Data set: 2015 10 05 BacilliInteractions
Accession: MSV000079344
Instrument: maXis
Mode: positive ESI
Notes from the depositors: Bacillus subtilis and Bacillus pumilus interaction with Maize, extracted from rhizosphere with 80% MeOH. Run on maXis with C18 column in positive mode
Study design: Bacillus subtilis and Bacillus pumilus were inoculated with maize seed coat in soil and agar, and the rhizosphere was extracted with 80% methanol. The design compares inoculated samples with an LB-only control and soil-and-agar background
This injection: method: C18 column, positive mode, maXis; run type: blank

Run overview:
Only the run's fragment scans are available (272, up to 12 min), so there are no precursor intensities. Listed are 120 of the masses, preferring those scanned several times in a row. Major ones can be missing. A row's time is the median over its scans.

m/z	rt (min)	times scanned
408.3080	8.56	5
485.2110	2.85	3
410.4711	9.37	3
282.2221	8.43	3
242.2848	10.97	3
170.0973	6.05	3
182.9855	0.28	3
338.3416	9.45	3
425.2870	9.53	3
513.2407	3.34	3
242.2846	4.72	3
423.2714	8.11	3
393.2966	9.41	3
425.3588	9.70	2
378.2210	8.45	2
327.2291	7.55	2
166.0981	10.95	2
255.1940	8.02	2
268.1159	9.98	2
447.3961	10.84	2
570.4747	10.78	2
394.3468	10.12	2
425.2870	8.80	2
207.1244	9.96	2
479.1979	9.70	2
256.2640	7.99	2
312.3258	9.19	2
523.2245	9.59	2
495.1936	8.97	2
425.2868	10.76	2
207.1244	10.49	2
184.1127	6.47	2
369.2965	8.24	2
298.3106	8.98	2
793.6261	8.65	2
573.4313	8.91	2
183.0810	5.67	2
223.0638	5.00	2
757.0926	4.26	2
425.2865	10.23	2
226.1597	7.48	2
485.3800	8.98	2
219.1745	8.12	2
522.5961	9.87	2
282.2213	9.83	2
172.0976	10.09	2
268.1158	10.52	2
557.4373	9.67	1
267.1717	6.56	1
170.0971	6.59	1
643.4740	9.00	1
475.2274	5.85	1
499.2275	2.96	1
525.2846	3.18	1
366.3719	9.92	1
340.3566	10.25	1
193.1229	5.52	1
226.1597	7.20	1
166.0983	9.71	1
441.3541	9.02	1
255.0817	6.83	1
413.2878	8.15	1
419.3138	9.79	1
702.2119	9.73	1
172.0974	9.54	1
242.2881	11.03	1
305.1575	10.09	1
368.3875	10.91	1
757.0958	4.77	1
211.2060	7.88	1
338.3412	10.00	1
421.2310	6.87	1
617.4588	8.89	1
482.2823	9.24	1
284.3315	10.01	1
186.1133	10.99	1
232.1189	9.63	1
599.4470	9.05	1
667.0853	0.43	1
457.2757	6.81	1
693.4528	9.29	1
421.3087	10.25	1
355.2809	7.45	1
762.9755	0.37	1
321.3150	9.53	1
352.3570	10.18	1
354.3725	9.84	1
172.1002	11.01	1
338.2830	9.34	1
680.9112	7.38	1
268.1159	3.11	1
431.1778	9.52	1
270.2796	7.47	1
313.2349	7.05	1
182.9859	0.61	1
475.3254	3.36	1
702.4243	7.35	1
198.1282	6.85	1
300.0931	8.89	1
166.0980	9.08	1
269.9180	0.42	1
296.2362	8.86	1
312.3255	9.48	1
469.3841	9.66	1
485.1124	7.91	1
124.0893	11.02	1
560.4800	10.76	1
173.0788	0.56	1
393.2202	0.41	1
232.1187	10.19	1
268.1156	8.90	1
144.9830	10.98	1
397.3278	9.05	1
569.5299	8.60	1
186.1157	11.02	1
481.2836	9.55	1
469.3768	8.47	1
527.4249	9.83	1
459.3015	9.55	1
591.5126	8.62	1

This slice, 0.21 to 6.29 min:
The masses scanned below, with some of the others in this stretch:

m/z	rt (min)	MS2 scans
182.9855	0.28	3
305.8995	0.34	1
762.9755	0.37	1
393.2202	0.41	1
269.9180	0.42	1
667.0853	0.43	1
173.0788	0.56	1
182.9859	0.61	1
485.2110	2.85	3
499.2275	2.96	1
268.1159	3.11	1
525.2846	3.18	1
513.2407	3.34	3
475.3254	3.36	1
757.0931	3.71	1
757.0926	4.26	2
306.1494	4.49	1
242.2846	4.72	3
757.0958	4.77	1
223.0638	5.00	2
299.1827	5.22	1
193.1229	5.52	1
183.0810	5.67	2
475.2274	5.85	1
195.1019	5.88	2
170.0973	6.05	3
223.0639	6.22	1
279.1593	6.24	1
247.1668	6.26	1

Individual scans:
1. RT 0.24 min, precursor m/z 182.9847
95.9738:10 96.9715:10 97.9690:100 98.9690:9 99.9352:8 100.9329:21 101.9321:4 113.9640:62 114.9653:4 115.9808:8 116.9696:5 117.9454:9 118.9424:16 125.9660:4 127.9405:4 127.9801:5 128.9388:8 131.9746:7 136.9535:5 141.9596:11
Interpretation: Likely inorganic or metal-containing ion.

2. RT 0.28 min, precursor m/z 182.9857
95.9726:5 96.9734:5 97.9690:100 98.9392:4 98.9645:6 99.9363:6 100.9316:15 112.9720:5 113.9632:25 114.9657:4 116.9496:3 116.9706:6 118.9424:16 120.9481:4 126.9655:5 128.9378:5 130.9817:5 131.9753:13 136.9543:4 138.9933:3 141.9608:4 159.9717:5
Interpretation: Likely inorganic or metal-containing ion.

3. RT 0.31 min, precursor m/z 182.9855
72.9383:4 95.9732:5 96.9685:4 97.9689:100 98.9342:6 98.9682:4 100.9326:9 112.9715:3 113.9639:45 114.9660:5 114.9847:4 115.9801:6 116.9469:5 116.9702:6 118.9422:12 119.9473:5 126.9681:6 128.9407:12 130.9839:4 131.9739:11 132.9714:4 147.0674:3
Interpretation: Likely inorganic or metal-containing ion.

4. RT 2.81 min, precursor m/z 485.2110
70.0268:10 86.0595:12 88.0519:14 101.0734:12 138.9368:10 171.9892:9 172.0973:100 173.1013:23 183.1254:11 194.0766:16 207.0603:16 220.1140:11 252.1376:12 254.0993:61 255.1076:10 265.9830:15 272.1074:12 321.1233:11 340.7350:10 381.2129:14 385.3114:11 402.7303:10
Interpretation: Tentative composition C20H34N2NaO10+. A better scan would help confirm this.
Fragment ions:
m/z 70.0268 CH5NNaO+
m/z 86.0595 C4H8NO+
m/z 172.0973 C8H14NO3+
m/z 220.1140 C16H14N+
m/z 254.0993 C10H17NNaO5+
m/z 255.1076 C9H19O8+
m/z 381.2129 C17H33O9+

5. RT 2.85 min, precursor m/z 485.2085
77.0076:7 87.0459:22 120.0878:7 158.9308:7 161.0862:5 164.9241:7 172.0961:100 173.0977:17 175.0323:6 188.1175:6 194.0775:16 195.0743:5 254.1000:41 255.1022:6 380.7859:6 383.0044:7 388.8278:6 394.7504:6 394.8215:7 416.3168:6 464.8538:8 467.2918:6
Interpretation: Tentative composition C20H34N2NaO10+. A better scan would help confirm this.
Fragment ions:
m/z 175.0323 C3H8N2NaO5+
m/z 194.0775 C8H13NNaO3+
m/z 195.0743 C7H12N2NaO3+
m/z 254.1000 C10H17NNaO5+

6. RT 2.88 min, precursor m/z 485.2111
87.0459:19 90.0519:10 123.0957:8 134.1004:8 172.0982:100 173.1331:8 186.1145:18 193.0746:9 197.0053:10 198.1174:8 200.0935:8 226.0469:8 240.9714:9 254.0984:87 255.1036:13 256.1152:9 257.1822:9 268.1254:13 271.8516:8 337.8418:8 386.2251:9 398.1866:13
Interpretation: Tentative composition C20H34N2NaO10+. A better scan would help confirm this.
Fragment ions:
m/z 172.0982 C8H14NO3+
m/z 173.1331 C13H17+
m/z 200.0935 C9H14NO4+
m/z 256.1152 C10H19NNaO5+
m/z 257.1822 C11H26N2NaO3+

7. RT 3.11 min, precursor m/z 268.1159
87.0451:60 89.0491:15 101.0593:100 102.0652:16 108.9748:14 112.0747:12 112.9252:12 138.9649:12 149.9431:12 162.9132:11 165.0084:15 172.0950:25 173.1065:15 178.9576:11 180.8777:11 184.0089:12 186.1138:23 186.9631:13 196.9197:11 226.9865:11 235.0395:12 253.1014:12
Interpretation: Formula candidates: C13H18NO5+ 0.08. Low-mass fragments fit 87.0451 C4H7O2+.

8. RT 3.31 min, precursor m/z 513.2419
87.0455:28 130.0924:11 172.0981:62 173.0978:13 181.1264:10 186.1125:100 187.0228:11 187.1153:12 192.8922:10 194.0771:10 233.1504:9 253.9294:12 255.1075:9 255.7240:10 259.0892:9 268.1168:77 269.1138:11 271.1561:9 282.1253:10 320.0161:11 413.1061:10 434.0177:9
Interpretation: Formula candidates: C28H37N2O5S+ 0.40. Low-mass fragments fit 87.0455 C4H7O2+.

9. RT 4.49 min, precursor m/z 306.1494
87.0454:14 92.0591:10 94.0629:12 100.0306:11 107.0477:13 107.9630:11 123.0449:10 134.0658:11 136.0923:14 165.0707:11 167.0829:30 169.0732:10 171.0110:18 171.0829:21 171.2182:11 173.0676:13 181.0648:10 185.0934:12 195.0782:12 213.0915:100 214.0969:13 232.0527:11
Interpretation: Low-mass fragments fit 123.0449 C7H7O2+, 87.0454 C4H7O2+.

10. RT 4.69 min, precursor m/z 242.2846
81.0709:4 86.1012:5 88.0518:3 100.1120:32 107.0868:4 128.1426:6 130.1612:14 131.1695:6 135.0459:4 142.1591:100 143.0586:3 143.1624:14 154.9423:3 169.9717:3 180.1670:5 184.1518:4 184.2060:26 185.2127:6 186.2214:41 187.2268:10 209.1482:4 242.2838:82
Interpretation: Tentatively Tetrabutylammonium, CCCC[N+](CCCC)(CCCC)CCCC (C16H36N, [M]+). Class: Organonitrogen compounds.
Fragment ions:
m/z 100.1120 C6H14N+
m/z 128.1426 C8H18N+
m/z 142.1591 C9H20N+
m/z 184.2060 C12H26N+ (loss of C4H10)
m/z 186.2214 C12H28N+ (loss of C4H8)
m/z 242.2838 C16H36N+ (precursor)
Candidates for C16H36N [M]+, with the chance of each:
Tetrabutylammonium, CCCC[N+](CCCC)(CCCC)CCCC: 0.59
other: 0.41

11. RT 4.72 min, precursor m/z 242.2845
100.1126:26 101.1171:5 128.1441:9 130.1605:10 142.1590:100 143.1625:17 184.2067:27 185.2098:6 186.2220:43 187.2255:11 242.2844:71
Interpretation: Tentatively Tetrabutylammonium, CCCC[N+](CCCC)(CCCC)CCCC (C16H36N, [M]+). Class: Organonitrogen compounds.
Fragment ions:
m/z 100.1126 C6H14N+
m/z 128.1441 C8H18N+
m/z 130.1605 C8H20N+
m/z 142.1590 C9H20N+
m/z 184.2067 C12H26N+ (loss of C4H10)
m/z 186.2220 C12H28N+ (loss of C4H8)
m/z 242.2844 C16H36N+ (precursor)
Candidates for C16H36N [M]+, with the chance of each:
Tetrabutylammonium, CCCC[N+](CCCC)(CCCC)CCCC: 0.60
other: 0.40

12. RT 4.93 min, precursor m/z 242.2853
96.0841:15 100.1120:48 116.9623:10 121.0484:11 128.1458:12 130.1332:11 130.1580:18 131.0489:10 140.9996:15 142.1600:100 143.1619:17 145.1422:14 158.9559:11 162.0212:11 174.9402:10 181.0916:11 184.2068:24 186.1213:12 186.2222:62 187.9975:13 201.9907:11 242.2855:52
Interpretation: The ion is C16H36N+. Class: Organonitrogen compounds.
Fragment ions:
m/z 100.1120 C6H14N+
m/z 130.1580 C8H20N+
m/z 142.1600 C9H20N+
m/z 184.2068 C12H26N+ (loss of C4H10)
m/z 186.2222 C12H28N+ (loss of C4H8)
m/z 242.2855 C16H36N+ (precursor)

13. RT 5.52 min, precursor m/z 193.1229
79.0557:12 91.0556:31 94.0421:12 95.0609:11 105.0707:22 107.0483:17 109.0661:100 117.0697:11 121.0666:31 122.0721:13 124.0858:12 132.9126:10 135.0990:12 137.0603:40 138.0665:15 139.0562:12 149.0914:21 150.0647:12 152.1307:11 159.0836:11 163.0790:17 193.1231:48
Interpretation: C12H17O2+; most likely C12H16O2 as [M+H]+. No structure assigned.
Fragment ions:
m/z 91.0556 C7H7+
m/z 105.0707 C8H9+ (loss of C4H8O2)
m/z 107.0483 C7H7O+ (loss of C5H10O)
m/z 109.0661 C7H9O+ (loss of C5H8O)
m/z 117.0697 C9H9+ (loss of C3H8O2)
m/z 137.0603 C8H9O2+ (loss of C4H8)
m/z 193.1231 C12H17O2+ (precursor)
Candidates for C12H16O2 [M+H]+, with the chance of each:
6-[(E)-Hept-1-enyl]-alpha-pyrone, CCCCCC=Cc1cccc(=O)o1: 0.19
Thymol acetate, CC(=O)Oc1cc(C)ccc1C(C)C: 0.04
other: 0.77

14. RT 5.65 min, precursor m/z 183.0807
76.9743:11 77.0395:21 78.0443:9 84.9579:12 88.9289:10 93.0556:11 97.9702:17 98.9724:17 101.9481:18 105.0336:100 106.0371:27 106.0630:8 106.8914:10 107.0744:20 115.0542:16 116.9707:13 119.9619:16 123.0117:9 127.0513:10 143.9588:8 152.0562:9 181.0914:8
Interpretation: C13H11O+; most likely C13H10O as [M+H]+. No structure assigned. Some main peaks are unassigned, so the spectrum may be mixed.

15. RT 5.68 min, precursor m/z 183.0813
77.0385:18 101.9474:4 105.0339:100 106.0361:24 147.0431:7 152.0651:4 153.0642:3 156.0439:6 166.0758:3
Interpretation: C13H11O+; most likely C13H10O as [M+H]+. No structure assigned. A better scan would help confirm this.
Fragment ions:
m/z 77.0385 C6H5+
m/z 105.0339 C7H5O+ (loss of C6H6)
Candidates for C13H10O [M+H]+, with the chance of each:
Benzophenone, O=C(c1ccccc1)c1ccccc1: 0.31
Atractylodin, CC=CC#CC#CC=Cc1ccco1: 0.09
Carlina oxide, C(#Cc1ccco1)Cc1ccccc1: 0.07
other: 0.53

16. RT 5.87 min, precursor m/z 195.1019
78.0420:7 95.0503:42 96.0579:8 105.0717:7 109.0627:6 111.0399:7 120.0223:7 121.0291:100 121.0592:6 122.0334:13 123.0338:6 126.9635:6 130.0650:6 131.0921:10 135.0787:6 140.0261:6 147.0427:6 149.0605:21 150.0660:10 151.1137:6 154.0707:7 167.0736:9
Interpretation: The ion is C11H15O3+.
Fragment ions:
m/z 95.0503 C6H7O+
m/z 121.0291 C7H5O2+ (loss of C4H10O)
m/z 149.0605 C9H9O2+ (loss of C2H6O)
Candidates for C11H14O3 [M+H]+, with the chance of each:
Butyl paraben, CCCCOC(=O)c1ccc(O)cc1: 0.07
Isobutyl 4-hydroxybenzoate, CC(C)COC(=O)c1ccc(O)cc1: 0.04
other: 0.89

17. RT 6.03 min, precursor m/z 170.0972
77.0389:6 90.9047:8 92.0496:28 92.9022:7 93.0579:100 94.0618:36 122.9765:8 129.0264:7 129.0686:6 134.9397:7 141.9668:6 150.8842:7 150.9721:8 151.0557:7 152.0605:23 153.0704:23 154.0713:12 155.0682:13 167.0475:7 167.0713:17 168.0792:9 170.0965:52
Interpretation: The ion is C12H12N+. Class: Benzene and substituted derivatives. A better scan would help confirm this.
Fragment ions:
m/z 77.0389 C6H5+ (loss of C6H7N)
m/z 92.0496 C6H6N+ (loss of C6H6)
m/z 153.0704 C12H9+ (loss of NH3)
m/z 170.0965 C12H12N+ (precursor)

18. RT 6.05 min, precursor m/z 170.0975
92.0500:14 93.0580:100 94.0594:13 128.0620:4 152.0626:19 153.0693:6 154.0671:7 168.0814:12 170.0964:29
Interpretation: The ion is C12H12N+. Class: Benzene and substituted derivatives.
Fragment ions:
m/z 92.0500 C6H6N+ (loss of C6H6)
m/z 153.0693 C12H9+ (loss of NH3)
m/z 170.0964 C12H12N+ (precursor)

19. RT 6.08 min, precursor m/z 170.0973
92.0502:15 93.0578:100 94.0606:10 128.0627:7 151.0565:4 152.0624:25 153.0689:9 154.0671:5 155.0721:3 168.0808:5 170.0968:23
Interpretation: The ion is C12H12N+. Class: Benzene and substituted derivatives.
Fragment ions:
m/z 92.0502 C6H6N+ (loss of C6H6)
m/z 153.0689 C12H9+ (loss of NH3)
m/z 170.0968 C12H12N+ (precursor)

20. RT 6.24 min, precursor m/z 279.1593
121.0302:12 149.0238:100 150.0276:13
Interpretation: C16H23O4+; most likely C16H22O4 as [M+H]+. No structure assigned. Class: Benzene and substituted derivatives.
Fragment ions:
m/z 149.0238 C8H5O3+

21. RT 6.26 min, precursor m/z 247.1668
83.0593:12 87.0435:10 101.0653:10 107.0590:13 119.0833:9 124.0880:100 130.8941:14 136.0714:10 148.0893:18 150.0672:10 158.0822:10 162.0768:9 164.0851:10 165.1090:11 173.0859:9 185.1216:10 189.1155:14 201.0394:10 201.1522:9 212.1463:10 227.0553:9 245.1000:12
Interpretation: Tentative composition C12H19N6+. This spectrum alone may not be enough to confirm it.
Fragment ions:
m/z 83.0593 C4H7N2+
m/z 124.0880 C6H10N3+
m/z 162.0768 C7H8N5+ (loss of C5H11N)

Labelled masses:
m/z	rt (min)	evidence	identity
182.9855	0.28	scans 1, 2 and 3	probably an inorganic or metal-containing ion
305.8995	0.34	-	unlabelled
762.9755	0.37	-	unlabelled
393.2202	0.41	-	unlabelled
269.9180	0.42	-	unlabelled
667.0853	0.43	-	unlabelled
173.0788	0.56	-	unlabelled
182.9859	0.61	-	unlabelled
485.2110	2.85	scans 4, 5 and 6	tentatively C20H34N2NaO10+
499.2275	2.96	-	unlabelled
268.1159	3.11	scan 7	unlabelled
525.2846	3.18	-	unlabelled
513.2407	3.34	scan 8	unlabelled
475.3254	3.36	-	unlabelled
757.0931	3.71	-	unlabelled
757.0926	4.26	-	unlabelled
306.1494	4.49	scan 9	unlabelled
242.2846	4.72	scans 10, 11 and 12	tentatively Tetrabutylammonium, C16H36N [M]+, usually a lab contaminant
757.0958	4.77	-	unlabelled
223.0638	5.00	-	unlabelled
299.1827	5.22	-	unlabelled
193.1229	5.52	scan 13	probably C12H16O2 [M+H]+
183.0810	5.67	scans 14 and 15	probably C13H10O [M+H]+ (the spectrum may be mixed)
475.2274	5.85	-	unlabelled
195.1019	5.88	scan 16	C11H15O3+
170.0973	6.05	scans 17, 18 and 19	probably C12H12N+
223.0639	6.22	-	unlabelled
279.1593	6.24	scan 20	probably C16H22O4 [M+H]+
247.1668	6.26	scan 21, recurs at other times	tentatively C12H19N6+ (perhaps background, or a peak's tail)